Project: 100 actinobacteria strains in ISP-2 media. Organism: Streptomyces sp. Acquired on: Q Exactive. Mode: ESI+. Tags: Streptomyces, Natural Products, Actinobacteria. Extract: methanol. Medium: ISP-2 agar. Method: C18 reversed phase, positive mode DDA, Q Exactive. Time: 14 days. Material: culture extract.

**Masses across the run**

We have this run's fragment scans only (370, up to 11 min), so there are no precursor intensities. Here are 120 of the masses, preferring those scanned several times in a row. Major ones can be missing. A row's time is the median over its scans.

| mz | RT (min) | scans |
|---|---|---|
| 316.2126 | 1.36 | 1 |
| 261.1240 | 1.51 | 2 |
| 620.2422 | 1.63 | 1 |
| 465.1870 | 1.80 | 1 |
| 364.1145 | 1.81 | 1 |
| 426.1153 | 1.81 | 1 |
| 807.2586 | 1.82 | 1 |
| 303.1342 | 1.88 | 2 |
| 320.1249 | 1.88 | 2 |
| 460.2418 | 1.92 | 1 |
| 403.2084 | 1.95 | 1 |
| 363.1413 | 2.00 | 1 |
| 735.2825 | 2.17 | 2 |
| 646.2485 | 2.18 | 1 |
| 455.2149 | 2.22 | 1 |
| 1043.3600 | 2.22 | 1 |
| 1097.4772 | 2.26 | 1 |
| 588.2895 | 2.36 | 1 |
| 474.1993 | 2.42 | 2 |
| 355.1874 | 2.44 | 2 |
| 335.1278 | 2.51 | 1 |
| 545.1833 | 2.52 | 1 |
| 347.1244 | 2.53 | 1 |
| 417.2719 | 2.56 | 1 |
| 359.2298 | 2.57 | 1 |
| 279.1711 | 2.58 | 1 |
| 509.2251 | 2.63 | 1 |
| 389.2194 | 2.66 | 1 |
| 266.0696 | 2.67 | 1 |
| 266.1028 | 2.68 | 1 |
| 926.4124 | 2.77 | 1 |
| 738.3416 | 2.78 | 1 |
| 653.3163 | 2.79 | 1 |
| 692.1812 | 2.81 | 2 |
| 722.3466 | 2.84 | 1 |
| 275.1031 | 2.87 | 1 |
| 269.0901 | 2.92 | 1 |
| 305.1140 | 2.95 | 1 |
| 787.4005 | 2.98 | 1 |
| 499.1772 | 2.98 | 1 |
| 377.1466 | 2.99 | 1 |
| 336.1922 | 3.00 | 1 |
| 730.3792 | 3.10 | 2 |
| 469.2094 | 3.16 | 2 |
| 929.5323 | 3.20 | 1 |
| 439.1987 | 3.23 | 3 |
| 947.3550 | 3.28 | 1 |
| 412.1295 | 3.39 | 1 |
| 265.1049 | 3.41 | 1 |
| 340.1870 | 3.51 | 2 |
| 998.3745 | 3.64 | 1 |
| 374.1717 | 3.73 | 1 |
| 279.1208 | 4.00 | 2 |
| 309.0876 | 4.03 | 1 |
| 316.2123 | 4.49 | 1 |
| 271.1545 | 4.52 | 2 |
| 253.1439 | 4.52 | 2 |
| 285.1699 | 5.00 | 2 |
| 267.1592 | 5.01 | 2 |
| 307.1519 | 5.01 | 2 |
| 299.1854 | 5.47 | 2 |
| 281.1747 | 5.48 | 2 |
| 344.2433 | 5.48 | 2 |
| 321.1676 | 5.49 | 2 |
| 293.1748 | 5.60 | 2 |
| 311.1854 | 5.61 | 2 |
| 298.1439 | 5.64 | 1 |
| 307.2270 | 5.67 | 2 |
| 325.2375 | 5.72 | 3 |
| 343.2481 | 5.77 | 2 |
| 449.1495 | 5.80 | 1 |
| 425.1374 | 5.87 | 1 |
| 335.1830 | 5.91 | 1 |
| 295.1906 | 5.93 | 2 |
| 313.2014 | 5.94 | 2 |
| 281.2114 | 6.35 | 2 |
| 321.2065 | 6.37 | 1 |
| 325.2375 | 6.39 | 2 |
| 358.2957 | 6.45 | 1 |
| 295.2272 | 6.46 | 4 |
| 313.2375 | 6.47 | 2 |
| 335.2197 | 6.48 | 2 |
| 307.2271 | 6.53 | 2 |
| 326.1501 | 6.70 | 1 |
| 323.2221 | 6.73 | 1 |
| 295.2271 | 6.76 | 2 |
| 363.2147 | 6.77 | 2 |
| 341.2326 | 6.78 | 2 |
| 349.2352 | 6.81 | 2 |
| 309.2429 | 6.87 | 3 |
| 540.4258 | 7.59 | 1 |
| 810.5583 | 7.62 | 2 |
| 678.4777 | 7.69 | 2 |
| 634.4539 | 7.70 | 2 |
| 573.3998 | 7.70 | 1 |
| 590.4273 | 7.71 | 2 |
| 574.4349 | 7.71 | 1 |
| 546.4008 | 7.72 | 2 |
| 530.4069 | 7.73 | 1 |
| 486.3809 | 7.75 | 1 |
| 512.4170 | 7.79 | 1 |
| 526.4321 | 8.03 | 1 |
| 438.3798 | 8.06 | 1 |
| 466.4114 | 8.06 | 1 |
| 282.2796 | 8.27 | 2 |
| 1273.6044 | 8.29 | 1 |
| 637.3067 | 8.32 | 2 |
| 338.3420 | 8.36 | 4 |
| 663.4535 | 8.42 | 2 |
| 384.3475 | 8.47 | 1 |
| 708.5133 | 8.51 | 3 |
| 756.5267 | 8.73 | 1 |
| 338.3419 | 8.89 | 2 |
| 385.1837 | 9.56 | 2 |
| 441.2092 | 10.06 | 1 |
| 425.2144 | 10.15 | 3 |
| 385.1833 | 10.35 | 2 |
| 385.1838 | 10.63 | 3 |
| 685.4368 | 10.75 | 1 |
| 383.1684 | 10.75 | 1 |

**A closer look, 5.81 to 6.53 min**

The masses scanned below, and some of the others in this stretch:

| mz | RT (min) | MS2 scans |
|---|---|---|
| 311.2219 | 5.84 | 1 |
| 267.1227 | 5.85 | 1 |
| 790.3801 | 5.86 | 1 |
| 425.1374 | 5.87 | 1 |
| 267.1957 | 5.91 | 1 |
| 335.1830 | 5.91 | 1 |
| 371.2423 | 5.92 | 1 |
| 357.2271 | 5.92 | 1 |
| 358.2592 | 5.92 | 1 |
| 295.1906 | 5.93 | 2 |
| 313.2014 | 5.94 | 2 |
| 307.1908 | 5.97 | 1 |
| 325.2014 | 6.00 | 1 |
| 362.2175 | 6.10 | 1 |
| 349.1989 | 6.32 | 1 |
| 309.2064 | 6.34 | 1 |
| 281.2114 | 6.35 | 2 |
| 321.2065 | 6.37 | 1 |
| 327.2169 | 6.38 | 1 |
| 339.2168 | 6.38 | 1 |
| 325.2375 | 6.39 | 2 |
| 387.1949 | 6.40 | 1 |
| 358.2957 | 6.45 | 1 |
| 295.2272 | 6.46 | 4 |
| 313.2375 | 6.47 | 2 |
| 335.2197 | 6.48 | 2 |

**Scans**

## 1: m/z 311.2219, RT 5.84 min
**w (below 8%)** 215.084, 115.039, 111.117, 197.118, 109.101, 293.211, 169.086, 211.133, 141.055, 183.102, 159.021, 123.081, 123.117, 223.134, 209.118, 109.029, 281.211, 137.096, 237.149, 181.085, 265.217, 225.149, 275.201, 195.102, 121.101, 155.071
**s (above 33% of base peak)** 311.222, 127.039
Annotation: The ion is C18H31O4+. Estimated probability 0.98.
Peak assignments:
m/z 311.222 C18H31O4+ precursor
m/z 293.211 C18H29O3+
m/z 281.211 C17H29O3+
m/z 275.201 C18H27O2+
m/z 265.217 C17H29O2+
m/z 237.149 C14H21O3+
m/z 225.149 C13H21O3+
m/z 223.134 C13H19O3+
m/z 211.133 C12H19O3+
m/z 209.118 C12H17O3+
m/z 197.118 C11H17O3+
m/z 195.102 C11H15O3+
m/z 183.102 C10H15O3+
m/z 169.086 C9H13O3+
m/z 155.071 C8H11O3+
m/z 141.055 C7H9O3+
m/z 137.096 C9H13O+
m/z 127.039 C6H7O3+
m/z 123.117 C9H15+
m/z 123.081 C8H11O+
m/z 121.101 C9H13+
m/z 115.039 C5H7O3+
m/z 111.117 C8H15+
m/z 109.101 C8H13+
m/z 109.029 C6H5O2+

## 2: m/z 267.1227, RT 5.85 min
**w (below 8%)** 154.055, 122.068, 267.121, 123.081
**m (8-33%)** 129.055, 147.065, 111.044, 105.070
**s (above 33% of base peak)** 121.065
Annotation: The ion is C14H19O5+. Estimated probability 0.99.
Peak assignments:
m/z 267.121 C14H19O5+ precursor
m/z 147.065 C6H11O4+
m/z 129.055 C6H9O3+
m/z 123.081 C8H11O+
m/z 121.065 C8H9O+
m/z 111.044 C6H7O2+
m/z 105.070 C8H9+

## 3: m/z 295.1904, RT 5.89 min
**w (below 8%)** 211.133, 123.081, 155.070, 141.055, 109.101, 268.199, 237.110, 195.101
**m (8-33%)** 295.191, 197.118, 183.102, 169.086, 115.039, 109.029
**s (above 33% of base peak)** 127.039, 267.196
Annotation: The ion is C17H27O4+. Estimated probability 0.99.
Peak assignments:
m/z 295.191 C17H27O4+ precursor
m/z 267.196 C16H27O3+
m/z 211.133 C12H19O3+
m/z 197.118 C11H17O3+
m/z 195.101 C11H15O3+
m/z 183.102 C10H15O3+
m/z 169.086 C9H13O3+
m/z 155.070 C8H11O3+
m/z 141.055 C7H9O3+
m/z 127.039 C6H7O3+
m/z 123.081 C8H11O+
m/z 115.039 C5H7O3+
m/z 109.101 C8H13+
m/z 109.029 C6H5O2+

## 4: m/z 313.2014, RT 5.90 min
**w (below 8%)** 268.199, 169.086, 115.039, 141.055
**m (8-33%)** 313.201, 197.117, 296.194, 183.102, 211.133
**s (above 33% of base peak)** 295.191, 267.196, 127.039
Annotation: C17H29O5+; most likely C17H28O5 as [M+H]+. No structure assigned. Estimated probability 0.96.
Peak assignments:
m/z 313.201 C17H29O5+ precursor
m/z 295.191 C17H27O4+
m/z 267.196 C16H27O3+
m/z 211.133 C12H19O3+
m/z 197.117 C11H17O3+
m/z 183.102 C10H15O3+
m/z 169.086 C9H13O3+
m/z 141.055 C7H9O3+
m/z 127.039 C6H7O3+
m/z 115.039 C5H7O3+

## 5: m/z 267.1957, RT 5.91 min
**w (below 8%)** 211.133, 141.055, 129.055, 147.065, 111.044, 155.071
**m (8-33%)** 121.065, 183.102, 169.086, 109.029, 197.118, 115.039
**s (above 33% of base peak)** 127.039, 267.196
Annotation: The ion is C16H27O3+. Estimated probability 1.00.
Peak assignments:
m/z 267.196 C16H27O3+ precursor
m/z 211.133 C12H19O3+
m/z 197.118 C11H17O3+
m/z 183.102 C10H15O3+
m/z 169.086 C9H13O3+
m/z 155.071 C8H11O3+
m/z 141.055 C7H9O3+
m/z 129.055 C6H9O3+
m/z 127.039 C6H7O3+
m/z 121.065 C8H9O+
m/z 115.039 C5H7O3+
m/z 111.044 C6H7O2+
m/z 109.029 C6H5O2+

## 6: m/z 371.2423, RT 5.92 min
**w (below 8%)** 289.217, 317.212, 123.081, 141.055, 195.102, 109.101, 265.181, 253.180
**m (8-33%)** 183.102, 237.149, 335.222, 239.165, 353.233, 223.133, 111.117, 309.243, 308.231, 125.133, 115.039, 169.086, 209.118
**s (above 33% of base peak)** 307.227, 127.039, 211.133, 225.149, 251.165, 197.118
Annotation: C20H35O6+; most likely C20H34O6 as [M+H]+. No structure assigned. Estimated probability 0.93.
Peak assignments:
m/z 353.233 C20H33O5+
m/z 335.222 C20H31O4+
m/z 317.212 C20H29O3+
m/z 309.243 C19H33O3+
m/z 307.227 C19H31O3+
m/z 289.217 C19H29O2+
m/z 265.181 C16H25O3+
m/z 253.180 C15H25O3+
m/z 251.165 C15H23O3+
m/z 239.165 C14H23O3+
m/z 237.149 C14H21O3+
m/z 225.149 C13H21O3+
m/z 223.133 C13H19O3+
m/z 211.133 C12H19O3+
m/z 209.118 C12H17O3+
m/z 197.118 C11H17O3+
m/z 195.102 C11H15O3+
m/z 183.102 C10H15O3+
m/z 169.086 C9H13O3+
m/z 141.055 C7H9O3+
m/z 127.039 C6H7O3+
m/z 125.133 C9H17+
m/z 123.081 C8H11O+
m/z 115.039 C5H7O3+
m/z 111.117 C8H15+
m/z 109.101 C8H13+

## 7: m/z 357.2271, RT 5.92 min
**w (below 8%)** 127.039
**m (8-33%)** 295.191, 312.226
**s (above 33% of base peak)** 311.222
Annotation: C19H33O6+; most likely C19H32O6 as [M+H]+. No structure assigned. Estimated probability 0.95.
Peak assignments:
m/z 311.222 C18H31O4+
m/z 295.191 C17H27O4+
m/z 127.039 C6H7O3+

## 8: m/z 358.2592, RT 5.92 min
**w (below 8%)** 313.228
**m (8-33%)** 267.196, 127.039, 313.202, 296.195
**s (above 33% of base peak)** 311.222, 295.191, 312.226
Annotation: Ion formula probably C19H36NO5+. Estimated probability 0.83.
Peak assignments:
m/z 313.202 C17H29O5+
m/z 311.222 C18H31O4+
m/z 295.191 C17H27O4+
m/z 267.196 C16H27O3+
m/z 127.039 C6H7O3+

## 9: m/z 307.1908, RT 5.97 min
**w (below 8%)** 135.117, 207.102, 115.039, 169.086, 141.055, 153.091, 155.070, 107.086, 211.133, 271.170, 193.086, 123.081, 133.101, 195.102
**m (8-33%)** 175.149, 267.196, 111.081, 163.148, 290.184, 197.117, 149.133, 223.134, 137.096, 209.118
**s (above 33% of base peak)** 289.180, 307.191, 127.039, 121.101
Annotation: The ion is C18H27O4+. Estimated probability 0.95.
Peak assignments:
m/z 307.191 C18H27O4+ precursor
m/z 289.180 C18H25O3+
m/z 271.170 C18H23O2+
m/z 223.134 C13H19O3+
m/z 211.133 C12H19O3+
m/z 209.118 C12H17O3+
m/z 207.102 C12H15O3+
m/z 197.117 C11H17O3+
m/z 195.102 C11H15O3+
m/z 193.086 C11H13O3+
m/z 175.149 C13H19+
m/z 169.086 C9H13O3+
m/z 163.148 C12H19+
m/z 155.070 C8H11O3+
m/z 153.091 C9H13O2+
m/z 149.133 C11H17+
m/z 141.055 C7H9O3+
m/z 137.096 C9H13O+
m/z 135.117 C10H15+
m/z 133.101 C10H13+
m/z 127.039 C6H7O3+
m/z 123.081 C8H11O+
m/z 121.101 C9H13+
m/z 115.039 C5H7O3+
m/z 111.081 C7H11O+
m/z 107.086 C8H11+

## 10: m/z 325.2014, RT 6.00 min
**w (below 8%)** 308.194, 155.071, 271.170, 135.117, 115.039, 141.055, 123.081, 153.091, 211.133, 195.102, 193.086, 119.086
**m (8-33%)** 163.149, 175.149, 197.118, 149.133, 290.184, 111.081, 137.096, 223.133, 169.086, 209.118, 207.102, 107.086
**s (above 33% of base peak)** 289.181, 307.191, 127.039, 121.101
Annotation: The ion is C18H29O5+. Estimated probability 0.98.
Peak assignments:
m/z 307.191 C18H27O4+
m/z 289.181 C18H25O3+
m/z 271.170 C18H23O2+
m/z 223.133 C13H19O3+
m/z 211.133 C12H19O3+
m/z 209.118 C12H17O3+
m/z 207.102 C12H15O3+
m/z 197.118 C11H17O3+
m/z 195.102 C11H15O3+
m/z 193.086 C11H13O3+
m/z 175.149 C13H19+
m/z 169.086 C9H13O3+
m/z 163.149 C12H19+
m/z 155.071 C8H11O3+
m/z 153.091 C9H13O2+
m/z 149.133 C11H17+
m/z 141.055 C7H9O3+
m/z 137.096 C9H13O+
m/z 135.117 C10H15+
m/z 127.039 C6H7O3+
m/z 123.081 C8H11O+
m/z 121.101 C9H13+
m/z 119.086 C9H11+
m/z 115.039 C5H7O3+
m/z 111.081 C7H11O+
m/z 107.086 C8H11+

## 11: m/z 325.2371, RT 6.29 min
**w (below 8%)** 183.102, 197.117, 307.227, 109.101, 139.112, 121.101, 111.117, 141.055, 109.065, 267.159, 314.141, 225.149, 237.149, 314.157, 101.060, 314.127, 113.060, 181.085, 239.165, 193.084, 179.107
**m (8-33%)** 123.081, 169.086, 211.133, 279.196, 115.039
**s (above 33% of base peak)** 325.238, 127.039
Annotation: C19H33O4+; most likely C19H32O4 as [M+H]+. No structure assigned. Estimated probability 0.82.
Peak assignments:
m/z 325.238 C19H33O4+ precursor
m/z 307.227 C19H31O3+
m/z 279.196 C17H27O3+
m/z 267.159 C15H23O4+
m/z 239.165 C14H23O3+
m/z 237.149 C14H21O3+
m/z 225.149 C13H21O3+
m/z 211.133 C12H19O3+
m/z 197.117 C11H17O3+
m/z 183.102 C10H15O3+
m/z 181.085 C10H13O3+
m/z 179.107 C11H15O2+
m/z 169.086 C9H13O3+
m/z 141.055 C7H9O3+
m/z 139.112 C9H15O+
m/z 127.039 C6H7O3+
m/z 123.081 C8H11O+
m/z 121.101 C9H13+
m/z 115.039 C5H7O3+
m/z 113.060 C6H9O2+
m/z 111.117 C8H15+
m/z 109.101 C8H13+
m/z 109.065 C7H9O+
m/z 101.060 C5H9O2+

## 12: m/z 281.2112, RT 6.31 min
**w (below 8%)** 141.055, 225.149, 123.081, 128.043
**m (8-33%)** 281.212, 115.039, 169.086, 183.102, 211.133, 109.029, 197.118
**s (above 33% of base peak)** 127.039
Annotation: The ion is C17H29O3+. Estimated probability 1.00.
Peak assignments:
m/z 281.212 C17H29O3+ precursor
m/z 225.149 C13H21O3+
m/z 211.133 C12H19O3+
m/z 197.118 C11H17O3+
m/z 183.102 C10H15O3+
m/z 169.086 C9H13O3+
m/z 141.055 C7H9O3+
m/z 127.039 C6H7O3+
m/z 123.081 C8H11O+
m/z 115.039 C5H7O3+
m/z 109.029 C6H5O2+

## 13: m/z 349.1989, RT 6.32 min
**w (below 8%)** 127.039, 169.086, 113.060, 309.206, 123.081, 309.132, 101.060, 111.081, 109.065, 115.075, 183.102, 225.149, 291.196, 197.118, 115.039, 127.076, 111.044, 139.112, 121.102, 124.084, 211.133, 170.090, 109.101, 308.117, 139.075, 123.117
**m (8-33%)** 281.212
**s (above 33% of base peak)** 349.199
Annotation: The ion is C18H30NaO5+. Another ion of the same compound would help confirm this. Estimated probability 0.93.
Peak assignments:
m/z 349.199 C18H30NaO5+ precursor
m/z 309.206 C18H29O4+
m/z 291.196 C18H27O3+
m/z 281.212 C17H29O3+
m/z 225.149 C13H21O3+
m/z 211.133 C12H19O3+
m/z 197.118 C11H17O3+
m/z 183.102 C10H15O3+
m/z 169.086 C9H13O3+
m/z 139.112 C9H15O+
m/z 139.075 C8H11O2+
m/z 127.076 C7H11O2+
m/z 127.039 C6H7O3+
m/z 123.117 C9H15+
m/z 123.081 C8H11O+
m/z 121.102 C9H13+
m/z 115.075 C6H11O2+
m/z 115.039 C5H7O3+
m/z 113.060 C6H9O2+
m/z 111.081 C7H11O+
m/z 111.044 C6H7O2+
m/z 109.101 C8H13+
m/z 109.065 C7H9O+
m/z 101.060 C5H9O2+

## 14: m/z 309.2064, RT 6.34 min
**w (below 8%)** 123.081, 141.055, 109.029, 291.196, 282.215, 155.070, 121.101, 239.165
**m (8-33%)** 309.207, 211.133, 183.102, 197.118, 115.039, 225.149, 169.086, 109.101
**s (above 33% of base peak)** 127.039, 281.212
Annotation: Ion formula probably C18H29O4+. Estimated probability 0.86.
Peak assignments:
m/z 309.207 C18H29O4+ precursor
m/z 291.196 C18H27O3+
m/z 281.212 C17H29O3+
m/z 239.165 C14H23O3+
m/z 225.149 C13H21O3+
m/z 211.133 C12H19O3+
m/z 197.118 C11H17O3+
m/z 183.102 C10H15O3+
m/z 169.086 C9H13O3+
m/z 155.070 C8H11O3+
m/z 141.055 C7H9O3+
m/z 127.039 C6H7O3+
m/z 123.081 C8H11O+
m/z 121.101 C9H13+
m/z 115.039 C5H7O3+
m/z 109.101 C8H13+
m/z 109.029 C6H5O2+

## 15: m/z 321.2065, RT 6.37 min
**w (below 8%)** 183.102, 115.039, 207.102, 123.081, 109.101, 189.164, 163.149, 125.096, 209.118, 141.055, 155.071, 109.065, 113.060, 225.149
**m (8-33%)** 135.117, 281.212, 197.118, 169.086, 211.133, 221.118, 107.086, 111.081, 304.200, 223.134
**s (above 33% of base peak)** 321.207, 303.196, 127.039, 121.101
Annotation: The ion is C19H29O4+. Estimated probability 0.97.
Peak assignments:
m/z 321.207 C19H29O4+ precursor
m/z 303.196 C19H27O3+
m/z 225.149 C13H21O3+
m/z 223.134 C13H19O3+
m/z 221.118 C13H17O3+
m/z 211.133 C12H19O3+
m/z 209.118 C12H17O3+
m/z 207.102 C12H15O3+
m/z 197.118 C11H17O3+
m/z 189.164 C14H21+
m/z 183.102 C10H15O3+
m/z 169.086 C9H13O3+
m/z 163.149 C12H19+
m/z 155.071 C8H11O3+
m/z 141.055 C7H9O3+
m/z 135.117 C10H15+
m/z 127.039 C6H7O3+
m/z 125.096 C8H13O+
m/z 123.081 C8H11O+
m/z 121.101 C9H13+
m/z 115.039 C5H7O3+
m/z 113.060 C6H9O2+
m/z 111.081 C7H11O+
m/z 109.101 C8H13+
m/z 109.065 C7H9O+
m/z 107.086 C8H11+

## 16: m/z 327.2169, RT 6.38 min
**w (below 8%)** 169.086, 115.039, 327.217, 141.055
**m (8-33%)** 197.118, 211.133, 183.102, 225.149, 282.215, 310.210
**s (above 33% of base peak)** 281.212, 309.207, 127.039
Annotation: C18H31O5+; most likely C18H30O5 as [M+H]+. No structure assigned. Estimated probability 0.99.
Peak assignments:
m/z 327.217 C18H31O5+ precursor
m/z 309.207 C18H29O4+
m/z 281.212 C17H29O3+
m/z 225.149 C13H21O3+
m/z 211.133 C12H19O3+
m/z 197.118 C11H17O3+
m/z 183.102 C10H15O3+
m/z 169.086 C9H13O3+
m/z 141.055 C7H9O3+
m/z 127.039 C6H7O3+
m/z 115.039 C5H7O3+

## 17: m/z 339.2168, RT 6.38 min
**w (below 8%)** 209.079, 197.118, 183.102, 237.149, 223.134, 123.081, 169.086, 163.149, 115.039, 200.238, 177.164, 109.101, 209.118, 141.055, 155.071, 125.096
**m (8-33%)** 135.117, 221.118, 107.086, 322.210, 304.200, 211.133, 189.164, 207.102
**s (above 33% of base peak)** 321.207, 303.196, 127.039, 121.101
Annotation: The ion is C19H31O5+. Estimated probability 0.98.
Peak assignments:
m/z 321.207 C19H29O4+
m/z 303.196 C19H27O3+
m/z 237.149 C14H21O3+
m/z 223.134 C13H19O3+
m/z 221.118 C13H17O3+
m/z 211.133 C12H19O3+
m/z 209.118 C12H17O3+
m/z 207.102 C12H15O3+
m/z 197.118 C11H17O3+
m/z 189.164 C14H21+
m/z 183.102 C10H15O3+
m/z 177.164 C13H21+
m/z 169.086 C9H13O3+
m/z 163.149 C12H19+
m/z 155.071 C8H11O3+
m/z 141.055 C7H9O3+
m/z 135.117 C10H15+
m/z 127.039 C6H7O3+
m/z 125.096 C8H13O+
m/z 123.081 C8H11O+
m/z 121.101 C9H13+
m/z 115.039 C5H7O3+
m/z 109.101 C8H13+
m/z 107.086 C8H11+

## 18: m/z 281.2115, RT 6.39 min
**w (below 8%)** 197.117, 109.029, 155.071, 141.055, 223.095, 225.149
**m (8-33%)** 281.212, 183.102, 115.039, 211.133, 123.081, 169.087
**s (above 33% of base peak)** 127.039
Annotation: C17H29O3+; most likely C17H28O3 as [M+H]+. No structure assigned. Estimated probability 0.86.
Peak assignments:
m/z 281.212 C17H29O3+ precursor
m/z 225.149 C13H21O3+
m/z 211.133 C12H19O3+
m/z 197.117 C11H17O3+
m/z 183.102 C10H15O3+
m/z 169.087 C9H13O3+
m/z 155.071 C8H11O3+
m/z 141.055 C7H9O3+
m/z 127.039 C6H7O3+
m/z 123.081 C8H11O+
m/z 115.039 C5H7O3+
m/z 109.029 C6H5O2+
Possible structures for C17H28O3 [M+H]+ (probability):
4-dodec-11-enyl-3-hydroxy-2-methyl-2H-furan-5-one, C=CCCCCCCCCCCC1=C(O)C(C)OC1=O: 18%
other: 82%

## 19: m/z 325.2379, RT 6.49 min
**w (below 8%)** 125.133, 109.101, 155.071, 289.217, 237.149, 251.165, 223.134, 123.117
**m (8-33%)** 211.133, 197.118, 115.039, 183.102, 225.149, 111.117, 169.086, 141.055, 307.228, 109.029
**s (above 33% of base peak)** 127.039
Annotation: C19H33O4+; most likely C19H32O4 as [M+H]+. No structure assigned. Estimated probability 0.85.
Peak assignments:
m/z 307.228 C19H31O3+
m/z 289.217 C19H29O2+
m/z 251.165 C15H23O3+
m/z 237.149 C14H21O3+
m/z 225.149 C13H21O3+
m/z 223.134 C13H19O3+
m/z 211.133 C12H19O3+
m/z 197.118 C11H17O3+
m/z 183.102 C10H15O3+
m/z 169.086 C9H13O3+
m/z 155.071 C8H11O3+
m/z 141.055 C7H9O3+
m/z 127.039 C6H7O3+
m/z 125.133 C9H17+
m/z 123.117 C9H15+
m/z 115.039 C5H7O3+
m/z 111.117 C8H15+
m/z 109.101 C8H13+
m/z 109.029 C6H5O2+

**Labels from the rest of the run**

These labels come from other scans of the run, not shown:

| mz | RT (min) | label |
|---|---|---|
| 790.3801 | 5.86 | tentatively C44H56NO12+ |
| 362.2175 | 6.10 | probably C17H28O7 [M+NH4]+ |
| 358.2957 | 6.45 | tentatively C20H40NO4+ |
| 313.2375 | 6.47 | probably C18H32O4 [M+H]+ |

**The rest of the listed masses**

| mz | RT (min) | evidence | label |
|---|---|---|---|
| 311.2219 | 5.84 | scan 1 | C18H31O4+ |
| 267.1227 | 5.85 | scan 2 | C14H19O5+ |
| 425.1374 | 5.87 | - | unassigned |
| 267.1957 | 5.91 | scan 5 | C16H27O3+ |
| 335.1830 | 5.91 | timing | probably [M+Na]+ of the molecule that gives 313.2014 (C17H28O5) |
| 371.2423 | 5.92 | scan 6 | probably C20H34O6 [M+H]+ |
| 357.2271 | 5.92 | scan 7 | probably C19H32O6 [M+H]+ |
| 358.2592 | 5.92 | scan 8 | tentatively C19H36NO5+ |
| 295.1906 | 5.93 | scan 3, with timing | probably [M+H-H2O]+ of the molecule that gives 313.2014 (C17H28O5) |
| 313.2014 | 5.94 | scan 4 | probably C17H28O5 [M+H]+ |
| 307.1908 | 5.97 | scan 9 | C18H27O4+ |
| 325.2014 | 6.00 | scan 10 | C18H29O5+ |
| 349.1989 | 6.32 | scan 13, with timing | probably [M+Na]+ of the molecule that gives 327.2169 (C18H30O5) |
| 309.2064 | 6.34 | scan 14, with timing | probably [M+H-H2O]+ of the molecule that gives 327.2169 (C18H30O5) |
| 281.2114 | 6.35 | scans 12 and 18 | probably C17H28O3 [M+H]+ |
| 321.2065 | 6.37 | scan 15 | C19H29O4+ |
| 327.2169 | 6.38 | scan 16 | probably C18H30O5 [M+H]+ |
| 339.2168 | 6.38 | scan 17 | C19H31O5+ |
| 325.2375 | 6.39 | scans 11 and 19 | probably C19H32O4 [M+H]+ |
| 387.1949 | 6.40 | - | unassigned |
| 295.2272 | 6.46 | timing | probably [M+H-H2O]+ of the molecule that gives 313.2375 (C18H32O4) |
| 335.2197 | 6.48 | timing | probably [M+Na]+ of the molecule that gives 313.2375 (C18H32O4) |

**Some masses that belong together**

- At 5.94 min, 3 masses probably come from one molecule, C17H28O5: 313.2014 [M+H]+, 335.1830 [M+Na]+ and 295.1906 [M+H-H2O]+.
- At 6.38 min, 3 masses probably come from one molecule, C18H30O5: 327.2169 [M+H]+, 349.1989 [M+Na]+ and 309.2064 [M+H-H2O]+.
- At 6.47 min, 3 masses probably come from one molecule, C18H32O4: 313.2375 [M+H]+, 335.2197 [M+Na]+ and 295.2272 [M+H-H2O]+.